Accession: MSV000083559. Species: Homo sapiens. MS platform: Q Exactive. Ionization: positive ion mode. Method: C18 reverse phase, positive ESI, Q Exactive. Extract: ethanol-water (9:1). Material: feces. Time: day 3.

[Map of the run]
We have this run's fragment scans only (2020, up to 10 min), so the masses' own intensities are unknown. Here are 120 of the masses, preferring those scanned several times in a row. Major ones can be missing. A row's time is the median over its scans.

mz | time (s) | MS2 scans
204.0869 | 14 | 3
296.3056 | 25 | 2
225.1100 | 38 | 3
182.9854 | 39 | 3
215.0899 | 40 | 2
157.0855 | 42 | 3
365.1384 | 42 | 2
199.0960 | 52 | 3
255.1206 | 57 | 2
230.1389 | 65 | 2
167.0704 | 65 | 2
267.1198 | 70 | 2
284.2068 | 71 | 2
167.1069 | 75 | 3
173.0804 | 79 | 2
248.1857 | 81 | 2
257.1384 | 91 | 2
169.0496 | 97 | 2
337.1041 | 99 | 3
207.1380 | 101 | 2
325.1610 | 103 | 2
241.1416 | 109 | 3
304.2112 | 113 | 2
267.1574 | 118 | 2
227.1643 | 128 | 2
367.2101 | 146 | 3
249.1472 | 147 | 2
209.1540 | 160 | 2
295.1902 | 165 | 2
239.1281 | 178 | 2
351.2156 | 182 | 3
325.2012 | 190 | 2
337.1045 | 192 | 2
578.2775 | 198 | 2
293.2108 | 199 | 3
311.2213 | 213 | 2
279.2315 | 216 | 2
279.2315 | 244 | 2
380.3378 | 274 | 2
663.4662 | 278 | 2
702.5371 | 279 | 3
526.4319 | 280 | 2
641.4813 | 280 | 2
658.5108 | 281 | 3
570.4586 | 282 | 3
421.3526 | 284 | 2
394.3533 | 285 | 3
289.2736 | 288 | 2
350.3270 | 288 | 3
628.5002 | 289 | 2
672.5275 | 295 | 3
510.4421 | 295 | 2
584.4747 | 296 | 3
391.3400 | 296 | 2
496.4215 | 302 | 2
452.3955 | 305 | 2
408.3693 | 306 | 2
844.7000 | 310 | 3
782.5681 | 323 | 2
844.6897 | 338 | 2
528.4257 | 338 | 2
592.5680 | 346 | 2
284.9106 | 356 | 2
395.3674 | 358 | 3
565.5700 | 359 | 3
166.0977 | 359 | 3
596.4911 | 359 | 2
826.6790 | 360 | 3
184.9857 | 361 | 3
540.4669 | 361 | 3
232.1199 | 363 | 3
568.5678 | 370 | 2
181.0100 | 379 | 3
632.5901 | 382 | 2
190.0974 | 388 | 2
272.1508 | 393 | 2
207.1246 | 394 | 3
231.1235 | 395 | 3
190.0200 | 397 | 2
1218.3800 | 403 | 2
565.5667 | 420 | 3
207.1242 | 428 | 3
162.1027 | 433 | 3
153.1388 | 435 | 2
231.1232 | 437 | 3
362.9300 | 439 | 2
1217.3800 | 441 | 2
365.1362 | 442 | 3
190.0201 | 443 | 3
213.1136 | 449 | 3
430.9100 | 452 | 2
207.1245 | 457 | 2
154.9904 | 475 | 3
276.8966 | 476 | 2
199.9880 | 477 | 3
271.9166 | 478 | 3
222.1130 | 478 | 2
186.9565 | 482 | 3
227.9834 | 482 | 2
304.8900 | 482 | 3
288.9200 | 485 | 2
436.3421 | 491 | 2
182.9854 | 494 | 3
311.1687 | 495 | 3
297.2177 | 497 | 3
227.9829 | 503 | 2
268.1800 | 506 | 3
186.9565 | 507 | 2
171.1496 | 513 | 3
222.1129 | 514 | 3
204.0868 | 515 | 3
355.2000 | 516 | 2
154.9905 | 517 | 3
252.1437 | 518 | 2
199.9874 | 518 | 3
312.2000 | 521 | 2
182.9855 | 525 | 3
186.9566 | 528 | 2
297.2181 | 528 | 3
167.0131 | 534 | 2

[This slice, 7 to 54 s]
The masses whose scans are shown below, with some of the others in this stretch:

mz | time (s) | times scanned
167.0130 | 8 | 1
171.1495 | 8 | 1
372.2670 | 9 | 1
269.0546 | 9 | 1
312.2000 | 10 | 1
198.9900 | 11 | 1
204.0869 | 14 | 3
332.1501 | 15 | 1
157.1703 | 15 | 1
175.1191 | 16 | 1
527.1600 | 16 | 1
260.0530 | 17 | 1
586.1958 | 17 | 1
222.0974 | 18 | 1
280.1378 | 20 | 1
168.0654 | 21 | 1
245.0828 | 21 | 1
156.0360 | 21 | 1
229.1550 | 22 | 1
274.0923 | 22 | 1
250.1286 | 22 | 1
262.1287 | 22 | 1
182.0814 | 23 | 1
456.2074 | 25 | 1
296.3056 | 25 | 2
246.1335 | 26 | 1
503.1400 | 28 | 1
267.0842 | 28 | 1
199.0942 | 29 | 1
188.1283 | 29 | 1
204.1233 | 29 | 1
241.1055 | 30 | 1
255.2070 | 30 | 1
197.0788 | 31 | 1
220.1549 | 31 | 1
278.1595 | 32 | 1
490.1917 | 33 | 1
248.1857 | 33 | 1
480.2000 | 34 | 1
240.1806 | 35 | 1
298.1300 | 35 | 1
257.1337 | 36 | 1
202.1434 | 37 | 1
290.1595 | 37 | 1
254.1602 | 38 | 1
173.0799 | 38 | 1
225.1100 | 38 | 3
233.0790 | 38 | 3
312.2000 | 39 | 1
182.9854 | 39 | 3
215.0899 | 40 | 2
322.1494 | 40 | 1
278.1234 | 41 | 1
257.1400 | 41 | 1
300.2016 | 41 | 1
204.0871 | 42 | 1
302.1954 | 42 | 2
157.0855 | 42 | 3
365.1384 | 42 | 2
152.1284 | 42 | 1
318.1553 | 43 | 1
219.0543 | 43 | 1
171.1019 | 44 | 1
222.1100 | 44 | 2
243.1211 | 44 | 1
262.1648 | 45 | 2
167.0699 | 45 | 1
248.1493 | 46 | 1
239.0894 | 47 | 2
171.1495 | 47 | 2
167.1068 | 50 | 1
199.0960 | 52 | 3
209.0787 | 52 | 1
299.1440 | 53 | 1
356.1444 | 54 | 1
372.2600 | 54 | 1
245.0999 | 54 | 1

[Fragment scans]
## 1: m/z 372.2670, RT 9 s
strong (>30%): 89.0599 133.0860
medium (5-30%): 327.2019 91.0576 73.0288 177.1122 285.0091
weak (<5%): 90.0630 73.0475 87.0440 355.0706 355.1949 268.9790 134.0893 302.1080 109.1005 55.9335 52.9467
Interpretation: Low-mass fragments fit 89.0599 C4H9O2+, 73.0288 C3H5O2+. Often a marker: 89.0599 (polyethylene glycol unit); isomers are possible.

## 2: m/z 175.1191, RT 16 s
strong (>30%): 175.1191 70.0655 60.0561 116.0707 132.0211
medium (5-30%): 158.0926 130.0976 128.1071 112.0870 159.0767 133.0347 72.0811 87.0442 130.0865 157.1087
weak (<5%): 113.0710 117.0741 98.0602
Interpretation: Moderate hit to Arginine, N=C(N)NCCCC(N)C(=O)O; C6H14N4O2 as [M+H]+. The formula is firmer than the structure. Compound class: Organic acids and derivatives > Carboxylic acids and derivatives.

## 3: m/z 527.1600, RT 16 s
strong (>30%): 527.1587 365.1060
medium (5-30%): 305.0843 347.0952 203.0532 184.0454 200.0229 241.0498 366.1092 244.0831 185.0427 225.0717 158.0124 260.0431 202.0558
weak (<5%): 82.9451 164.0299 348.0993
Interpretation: Ion formula C18H32NaO16+; adduct and structure open. Class: Organooxygen compounds.

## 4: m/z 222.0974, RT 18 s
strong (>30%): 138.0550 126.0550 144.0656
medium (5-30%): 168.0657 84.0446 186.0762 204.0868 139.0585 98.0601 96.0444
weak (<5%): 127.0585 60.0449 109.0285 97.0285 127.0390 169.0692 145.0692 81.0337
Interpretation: C8H15NO6, seen as [M+H]+. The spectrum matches N-acetylglucosamine, C1(O)C(CO)OC(O)C(NC(C)=O)C1O (MSI level 2). Alternative with the same formula: N-Acetyl-D-Mannosamine (CC(O)=NC(C=O)C(O)C(O)C(O)CO).

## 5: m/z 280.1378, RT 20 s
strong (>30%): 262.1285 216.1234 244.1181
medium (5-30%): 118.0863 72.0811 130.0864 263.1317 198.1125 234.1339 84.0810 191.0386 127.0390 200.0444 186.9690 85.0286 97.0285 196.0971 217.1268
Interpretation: Ion C11H22NO7+, likely [M+H]+ of C11H21NO7; structure open. Class: Carboxylic acids and derivatives.
Possible structures for C11H21NO7 [M+H]+ (probability):
- N-(1-Deoxy-1-fructosyl)valine, CC(C)C(NCC1(O)OC(CO)C(O)C1O)C(=O)O: 0.15
- CC(C)C(NCC(=O)C(O)C(O)C(O)CO)C(=O)O: 0.08
- N-(1-deoxy-fructopyranos-1-yl)-valine betaine, CC(C)C(NCC1(O)OCC(O)C(O)C1O)C(=O)O: 0.07
- not listed: 0.70

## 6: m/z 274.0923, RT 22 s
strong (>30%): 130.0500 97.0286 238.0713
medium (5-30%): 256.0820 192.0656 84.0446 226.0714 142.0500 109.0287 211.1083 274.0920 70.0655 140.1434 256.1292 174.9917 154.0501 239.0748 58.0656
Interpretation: Ion formula C11H16NO7+; adduct and structure open. Class: Carboxylic acids and derivatives.
Possible structures for C11H17NO8 [M+H-H2O]+ (probability):
- N-Fructosyl pyroglutamate, O=C(O)C1CCC(=O)N1CC1(O)OC(CO)C(O)C1O: 0.12
- O=C(O)C1CCC(=O)N1CC1(O)OCC(O)C(O)C1O: 0.07
- O=C(CN1C(=O)CCC1C(=O)O)C(O)C(O)C(O)CO: 0.04
- not listed: 0.77

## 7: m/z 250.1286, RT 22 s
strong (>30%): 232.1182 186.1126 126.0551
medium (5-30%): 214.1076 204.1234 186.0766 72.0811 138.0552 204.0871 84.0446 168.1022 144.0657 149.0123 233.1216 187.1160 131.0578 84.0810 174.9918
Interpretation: Ion C10H20NO6+, likely [M+H]+ of C10H19NO6; structure open. Class: Carboxylic acids and derivatives.
Possible structures for C10H19NO6 [M+H]+ (probability):
- CC(C)C(NCC1(O)OCC(O)C1O)C(=O)O (in silico): 0.14
- CC(C)C(NCC(=O)C(O)C(O)CO)C(=O)O: 0.13
- O=C(O)CCCCNCC1(O)OCC(O)C1O: 0.04
- not listed: 0.69

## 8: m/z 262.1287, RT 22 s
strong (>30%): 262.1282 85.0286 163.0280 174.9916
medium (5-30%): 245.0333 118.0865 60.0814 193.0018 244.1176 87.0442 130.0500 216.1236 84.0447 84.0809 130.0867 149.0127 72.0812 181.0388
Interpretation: Elutes with scan 5, and together they fit one molecule, C11H21NO7, as [M+H]+ there and [M+H-H2O]+ here. Going by this scan only: Level 3: CAR 4:1;O2 | C11H19NO6 | [M+H]+.

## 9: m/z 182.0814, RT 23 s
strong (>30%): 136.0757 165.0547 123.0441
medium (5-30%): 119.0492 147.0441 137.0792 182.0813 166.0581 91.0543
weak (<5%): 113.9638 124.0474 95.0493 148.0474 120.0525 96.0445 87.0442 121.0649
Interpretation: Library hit: Tyrosine; C9H11NO3; [M+H]+; NC(Cc1ccc(O)cc1)C(=O)O.

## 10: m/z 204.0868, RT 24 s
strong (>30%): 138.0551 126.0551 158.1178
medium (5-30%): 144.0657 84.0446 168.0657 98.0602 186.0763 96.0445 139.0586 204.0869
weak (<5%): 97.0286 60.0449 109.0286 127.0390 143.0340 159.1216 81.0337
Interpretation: Elutes with scan 4, and together they fit one molecule, C8H15NO6, as [M+H]+ there and [M+H-H2O]+ here. So this ion is probably C8H14NO5+.

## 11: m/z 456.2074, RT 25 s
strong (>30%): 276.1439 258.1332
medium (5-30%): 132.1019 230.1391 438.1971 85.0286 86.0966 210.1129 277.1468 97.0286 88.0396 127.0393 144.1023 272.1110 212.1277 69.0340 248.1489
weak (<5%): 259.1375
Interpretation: Ion C18H34NO12+, likely [M+H]+ of C18H33NO12; structure open.
Possible structures for C18H33NO12 [M+H]+ (probability):
- CC(C)CC(NCC1(O)OCC(O)C(OC2OC(CO)C(O)C(O)C2O)C1O)C(=O)O: 0.23
- CC(C)CC(NCC1(O)OC(CO)C(OC2OC(CO)C(O)C(O)C2O)C1O)C(=O)O: 0.13
- not listed: 0.64

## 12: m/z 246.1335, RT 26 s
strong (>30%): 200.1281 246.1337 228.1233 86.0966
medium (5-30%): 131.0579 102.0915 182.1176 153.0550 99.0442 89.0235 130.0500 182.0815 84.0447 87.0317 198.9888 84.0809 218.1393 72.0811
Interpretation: Ion formula C11H20NO5+; adduct and structure open. Class: Carboxylic acids and derivatives.

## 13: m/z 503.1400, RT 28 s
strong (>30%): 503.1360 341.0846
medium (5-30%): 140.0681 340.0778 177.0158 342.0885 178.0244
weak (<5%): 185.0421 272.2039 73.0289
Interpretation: Ion C19H28NaO14+, likely [M+Na]+ of C19H28O14; structure open. Class: Organooxygen compounds.
Possible structures for C19H28O14 [M+Na]+ (probability):
- COc1cc(O)cc(OC2OC(CO)C(O)C(O)C2O)c1OC1OC(CO)C(O)C(O)C1O (in silico): 0.11
- COc1c(OC2OC(CO)C(O)C(O)C2O)ccc(OC2OC(CO)C(O)C(O)C2O)c1O (in silico): 0.04
- COc1cc(OC2OC(CO)C(O)C(O)C2O)cc(O)c1OC1OC(CO)C(O)C(O)C1O (in silico): 0.04
- not listed: 0.81

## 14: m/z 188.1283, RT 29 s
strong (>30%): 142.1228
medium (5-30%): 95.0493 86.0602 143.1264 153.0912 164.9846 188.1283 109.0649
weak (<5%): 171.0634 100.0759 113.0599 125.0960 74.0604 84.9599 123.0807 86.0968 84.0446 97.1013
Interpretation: Ion formula C9H18NO3+; adduct and structure open. Class: Carboxylic acids and derivatives.

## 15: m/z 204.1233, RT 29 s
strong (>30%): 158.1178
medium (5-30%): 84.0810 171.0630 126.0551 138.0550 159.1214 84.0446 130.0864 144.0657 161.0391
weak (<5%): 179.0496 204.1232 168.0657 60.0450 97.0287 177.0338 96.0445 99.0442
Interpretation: Ion formula C9H18NO4+; adduct and structure open. Class: Carboxylic acids and derivatives.

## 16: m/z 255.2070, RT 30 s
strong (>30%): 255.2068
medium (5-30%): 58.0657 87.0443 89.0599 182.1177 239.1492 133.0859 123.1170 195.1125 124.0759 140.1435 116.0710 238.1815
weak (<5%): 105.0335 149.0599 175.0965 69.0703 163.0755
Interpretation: Ion formula C14H27N2O2+; adduct and structure open.

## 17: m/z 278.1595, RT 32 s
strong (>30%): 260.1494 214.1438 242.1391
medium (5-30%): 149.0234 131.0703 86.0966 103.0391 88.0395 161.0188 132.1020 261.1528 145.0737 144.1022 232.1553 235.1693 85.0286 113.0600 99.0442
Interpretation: Ion C12H24NO6+, likely [M+H]+ of C12H23NO6; structure open.

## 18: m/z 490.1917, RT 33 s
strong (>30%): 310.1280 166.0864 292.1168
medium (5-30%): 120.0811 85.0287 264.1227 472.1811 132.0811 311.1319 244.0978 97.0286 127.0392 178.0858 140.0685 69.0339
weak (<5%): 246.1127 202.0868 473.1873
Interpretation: Ion C21H32NO12+, likely [M+H]+ of C21H31NO12; structure open. Class: Carboxylic acids and derivatives.
Possible structures for C21H31NO12 [M+H]+ (probability):
- O=C(O)C(Cc1ccccc1)NCC1(O)OCC(O)C(OC2OC(CO)C(O)C(O)C2O)C1O: 0.24
- O=C(O)C(Cc1ccccc1)NCC1(O)OC(CO)C(OC2OC(CO)C(O)C(O)C2O)C1O (in silico): 0.06
- not listed: 0.70

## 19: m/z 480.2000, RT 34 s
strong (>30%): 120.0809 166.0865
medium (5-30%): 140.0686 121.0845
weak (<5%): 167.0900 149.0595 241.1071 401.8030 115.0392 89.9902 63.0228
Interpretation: Low-mass fragments fit 120.0809 C8H10N+. Often a marker: 120.0809 (phenylalanine immonium); isomers are possible.

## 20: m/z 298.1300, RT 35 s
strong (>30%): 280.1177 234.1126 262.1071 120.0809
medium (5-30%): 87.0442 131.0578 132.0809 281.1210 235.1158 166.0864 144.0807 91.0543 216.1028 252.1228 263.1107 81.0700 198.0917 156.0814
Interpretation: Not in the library, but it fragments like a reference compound (O=CC(NC(Cc1ccccc1)C(=O)O)C(O)C(O)C(O)CO) offset by -30.0106 = -CH2O. So [M+H]+ of C14H19NO6. The scaffold is a hypothesis.

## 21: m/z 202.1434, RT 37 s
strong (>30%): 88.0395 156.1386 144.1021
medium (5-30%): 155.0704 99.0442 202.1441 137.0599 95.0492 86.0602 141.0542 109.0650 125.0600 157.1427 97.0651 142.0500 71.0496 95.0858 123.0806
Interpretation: Ion C10H20NO3+, likely [M+H]+ of C10H19NO3; structure open. Class: Carboxylic acids and derivatives.
Possible structures for C10H19NO3 [M+H]+ (probability):
- CC(=O)CCNC(CC(C)C)C(=O)O (in silico): 0.19
- N-(5-Methyl-3-oxohexyl)alanine, CC(C)CC(=O)CCNC(C)C(=O)O: 0.04
- not listed: 0.77

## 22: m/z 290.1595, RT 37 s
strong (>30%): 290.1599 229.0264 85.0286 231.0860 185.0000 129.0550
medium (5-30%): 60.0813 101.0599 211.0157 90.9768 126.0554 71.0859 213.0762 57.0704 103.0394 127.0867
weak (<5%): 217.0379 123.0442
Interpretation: [M+H]+ of CAR 6:1;O2, C13H23NO6 (rule-based lipid annotation). Only the carbons, unsaturation and extra oxygens of the chain are known.

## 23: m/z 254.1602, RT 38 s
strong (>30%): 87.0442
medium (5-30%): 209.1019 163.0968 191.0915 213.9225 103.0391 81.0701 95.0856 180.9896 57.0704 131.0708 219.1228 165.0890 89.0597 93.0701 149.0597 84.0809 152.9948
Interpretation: Ion C10H24NO6+, likely [M+NH4]+ of C10H20O6; structure open.

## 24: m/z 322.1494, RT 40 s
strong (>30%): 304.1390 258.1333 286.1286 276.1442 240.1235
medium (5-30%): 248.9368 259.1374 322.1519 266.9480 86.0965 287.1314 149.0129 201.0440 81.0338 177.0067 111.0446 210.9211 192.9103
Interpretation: Ion C13H24NO8+, likely [M+H]+ of C13H23NO8; structure open. Class: Carboxylic acids and derivatives.

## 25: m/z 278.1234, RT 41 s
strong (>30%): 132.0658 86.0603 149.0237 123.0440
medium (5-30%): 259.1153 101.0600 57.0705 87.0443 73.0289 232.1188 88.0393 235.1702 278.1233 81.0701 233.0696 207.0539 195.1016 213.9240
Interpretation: Ion C11H20NO7+, likely [M+H]+ of C11H19NO7; structure open. Class: Carboxylic acids and derivatives.

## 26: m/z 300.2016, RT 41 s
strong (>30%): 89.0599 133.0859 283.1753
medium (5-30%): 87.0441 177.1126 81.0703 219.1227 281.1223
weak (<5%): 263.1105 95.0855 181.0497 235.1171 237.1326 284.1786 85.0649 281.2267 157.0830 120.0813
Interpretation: Best structure, with high confidence: Hexaethylene glycol, OCCOCCOCCOCCOCCOCCO (C12H26O7, [M+NH4]+). Class: Organooxygen compounds.
Possible structures for C12H26O7 [M+NH4]+ (probability):
- Hexaethylene glycol, OCCOCCOCCOCCOCCOCCO: 0.90
- not listed: 0.10

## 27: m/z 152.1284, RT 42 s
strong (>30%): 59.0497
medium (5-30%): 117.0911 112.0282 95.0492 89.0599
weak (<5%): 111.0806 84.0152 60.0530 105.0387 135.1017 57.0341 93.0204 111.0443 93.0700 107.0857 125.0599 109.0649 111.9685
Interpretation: Ion C6H18NO3+, likely [M+NH4]+ of C6H14O3; structure open. Class: Organooxygen compounds.
Possible structures for C6H14O3 [M+NH4]+ (probability):
- poly(propylene glycol) macromolecule, CC(O)COC(C)CO: 0.11
- 1,1'-oxydi-2-propanol, CC(O)COCC(C)O: 0.07
- not listed: 0.82

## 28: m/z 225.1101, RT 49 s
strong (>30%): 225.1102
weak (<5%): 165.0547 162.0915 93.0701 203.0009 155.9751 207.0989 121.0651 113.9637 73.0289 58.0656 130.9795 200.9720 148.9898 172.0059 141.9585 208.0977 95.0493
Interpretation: Mass differences fit H2O to 207.0989. Ion C10H18NaO4+, likely [M+Na]+ of C10H18O4; structure open.

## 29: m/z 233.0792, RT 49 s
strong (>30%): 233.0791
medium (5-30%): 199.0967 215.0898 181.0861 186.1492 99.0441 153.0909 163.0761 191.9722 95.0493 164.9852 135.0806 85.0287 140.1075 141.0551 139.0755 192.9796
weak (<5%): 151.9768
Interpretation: Best ion formula, uncertain: C11H14NaO4+. This scan alone may not settle the call.

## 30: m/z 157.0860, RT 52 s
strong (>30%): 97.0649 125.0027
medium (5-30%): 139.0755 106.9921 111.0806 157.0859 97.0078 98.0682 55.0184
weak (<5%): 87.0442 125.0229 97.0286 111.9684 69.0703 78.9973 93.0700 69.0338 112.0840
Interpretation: Mass differences fit H2O to 139.0755, CH2O2 to 111.0806, C2H4O2 to 97.0649. Ion C8H13O3+, likely [M+H]+ of C8H12O3; structure open.
Possible structures for C8H12O3 [M+H]+ (probability):
- 6-(2-oxopropyl)oxan-2-one, CC(=O)CC1CCCC(=O)O1: 0.14
- 5-butanoyloxolan-2-one, CCCC(=O)C1CCC(=O)O1: 0.08
- 3-(3-oxobutyl)oxolan-2-one, CC(=O)CCC1CCOC1=O: 0.04
- not listed: 0.74

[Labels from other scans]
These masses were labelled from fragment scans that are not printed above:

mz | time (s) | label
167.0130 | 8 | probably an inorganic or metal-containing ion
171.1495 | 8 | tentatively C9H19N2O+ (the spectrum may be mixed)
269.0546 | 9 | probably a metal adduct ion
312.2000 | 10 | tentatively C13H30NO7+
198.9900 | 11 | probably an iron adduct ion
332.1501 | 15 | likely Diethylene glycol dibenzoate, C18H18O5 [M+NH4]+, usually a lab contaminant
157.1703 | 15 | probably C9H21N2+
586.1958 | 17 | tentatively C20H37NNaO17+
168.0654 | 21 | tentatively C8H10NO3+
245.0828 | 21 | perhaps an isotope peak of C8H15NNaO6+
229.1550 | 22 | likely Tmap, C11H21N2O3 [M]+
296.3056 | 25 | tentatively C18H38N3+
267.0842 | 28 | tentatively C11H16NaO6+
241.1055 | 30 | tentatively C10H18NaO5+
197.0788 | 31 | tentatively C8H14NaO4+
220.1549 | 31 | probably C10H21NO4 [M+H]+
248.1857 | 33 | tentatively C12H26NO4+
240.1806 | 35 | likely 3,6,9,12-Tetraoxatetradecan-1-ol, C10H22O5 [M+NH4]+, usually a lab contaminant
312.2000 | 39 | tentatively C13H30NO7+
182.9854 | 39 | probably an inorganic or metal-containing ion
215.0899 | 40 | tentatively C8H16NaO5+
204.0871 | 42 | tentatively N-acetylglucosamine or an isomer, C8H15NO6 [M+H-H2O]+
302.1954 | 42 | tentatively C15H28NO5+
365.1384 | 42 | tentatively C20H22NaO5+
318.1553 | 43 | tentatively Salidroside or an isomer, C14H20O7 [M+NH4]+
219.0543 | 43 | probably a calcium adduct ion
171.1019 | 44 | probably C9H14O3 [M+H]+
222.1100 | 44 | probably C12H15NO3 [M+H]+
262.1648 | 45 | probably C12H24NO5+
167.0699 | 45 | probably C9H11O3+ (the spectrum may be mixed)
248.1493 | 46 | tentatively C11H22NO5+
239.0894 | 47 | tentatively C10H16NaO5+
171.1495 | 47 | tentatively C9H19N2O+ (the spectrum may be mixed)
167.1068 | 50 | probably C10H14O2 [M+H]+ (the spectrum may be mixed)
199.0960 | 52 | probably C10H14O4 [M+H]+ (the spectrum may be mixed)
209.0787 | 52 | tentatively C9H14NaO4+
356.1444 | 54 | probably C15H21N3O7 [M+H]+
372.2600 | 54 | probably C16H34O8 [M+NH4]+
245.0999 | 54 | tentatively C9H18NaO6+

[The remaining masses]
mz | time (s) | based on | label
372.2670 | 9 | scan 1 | unassigned
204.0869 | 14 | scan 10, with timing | probably [M+H-H2O]+ of the molecule that gives 222.0974 (putatively N-acetylglucosamine or an isomer)
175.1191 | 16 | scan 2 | tentatively Arginine or an isomer, C6H14N4O2 [M+H]+
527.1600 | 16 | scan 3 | C18H32NaO16+
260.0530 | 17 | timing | probably [M+K]+ of the molecule that gives 222.0974 (putatively N-acetylglucosamine or an isomer)
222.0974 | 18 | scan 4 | putatively N-acetylglucosamine or an isomer, C8H15NO6 [M+H]+
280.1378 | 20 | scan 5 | probably C11H21NO7 [M+H]+
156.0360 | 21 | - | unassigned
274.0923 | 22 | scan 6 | C11H16NO7+
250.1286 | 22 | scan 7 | probably C10H19NO6 [M+H]+
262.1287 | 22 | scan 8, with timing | CAR 4:1;O2, C11H19NO6 [M+H]+, though it may just be [M+H-H2O]+ of the molecule that gives 280.1378 (C11H21NO7)
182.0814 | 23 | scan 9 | putatively Tyrosine, C9H11NO3 [M+H]+
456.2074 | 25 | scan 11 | probably C18H33NO12 [M+H]+
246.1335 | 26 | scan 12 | C11H20NO5+
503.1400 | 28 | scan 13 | probably C19H28O14 [M+Na]+
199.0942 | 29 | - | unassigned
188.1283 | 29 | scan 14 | C9H18NO3+
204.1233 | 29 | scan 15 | C9H18NO4+
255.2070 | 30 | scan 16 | C14H27N2O2+
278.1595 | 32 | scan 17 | probably C12H23NO6 [M+H]+
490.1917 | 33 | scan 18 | probably C21H31NO12 [M+H]+
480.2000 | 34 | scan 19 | unassigned
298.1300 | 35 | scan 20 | probably C14H19NO6 [M+H]+
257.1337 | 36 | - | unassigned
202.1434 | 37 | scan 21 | probably C10H19NO3 [M+H]+
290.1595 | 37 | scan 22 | CAR 6:1;O2, C13H23NO6 [M+H]+
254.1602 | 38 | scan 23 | probably C10H20O6 [M+NH4]+
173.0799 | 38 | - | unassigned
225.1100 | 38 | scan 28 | probably C10H18O4 [M+Na]+
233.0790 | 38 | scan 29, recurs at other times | tentatively C11H14NaO4+ (perhaps background, or a peak's tail)
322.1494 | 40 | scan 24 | probably C13H23NO8 [M+H]+
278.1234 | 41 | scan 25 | probably C11H19NO7 [M+H]+
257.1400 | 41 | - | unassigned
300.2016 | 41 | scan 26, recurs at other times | Hexaethylene glycol, C12H26O7 [M+NH4]+, usually a lab contaminant (perhaps background, or a peak's tail)
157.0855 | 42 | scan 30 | probably C8H12O3 [M+H]+
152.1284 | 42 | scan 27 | probably C6H14O3 [M+NH4]+
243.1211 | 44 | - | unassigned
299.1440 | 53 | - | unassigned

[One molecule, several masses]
- At 18 s, 3 masses probably come from one molecule, putatively N-acetylglucosamine or an isomer (C8H15NO6): 222.0974 [M+H]+, 260.0530 [M+K]+ and 204.0869 [M+H-H2O]+.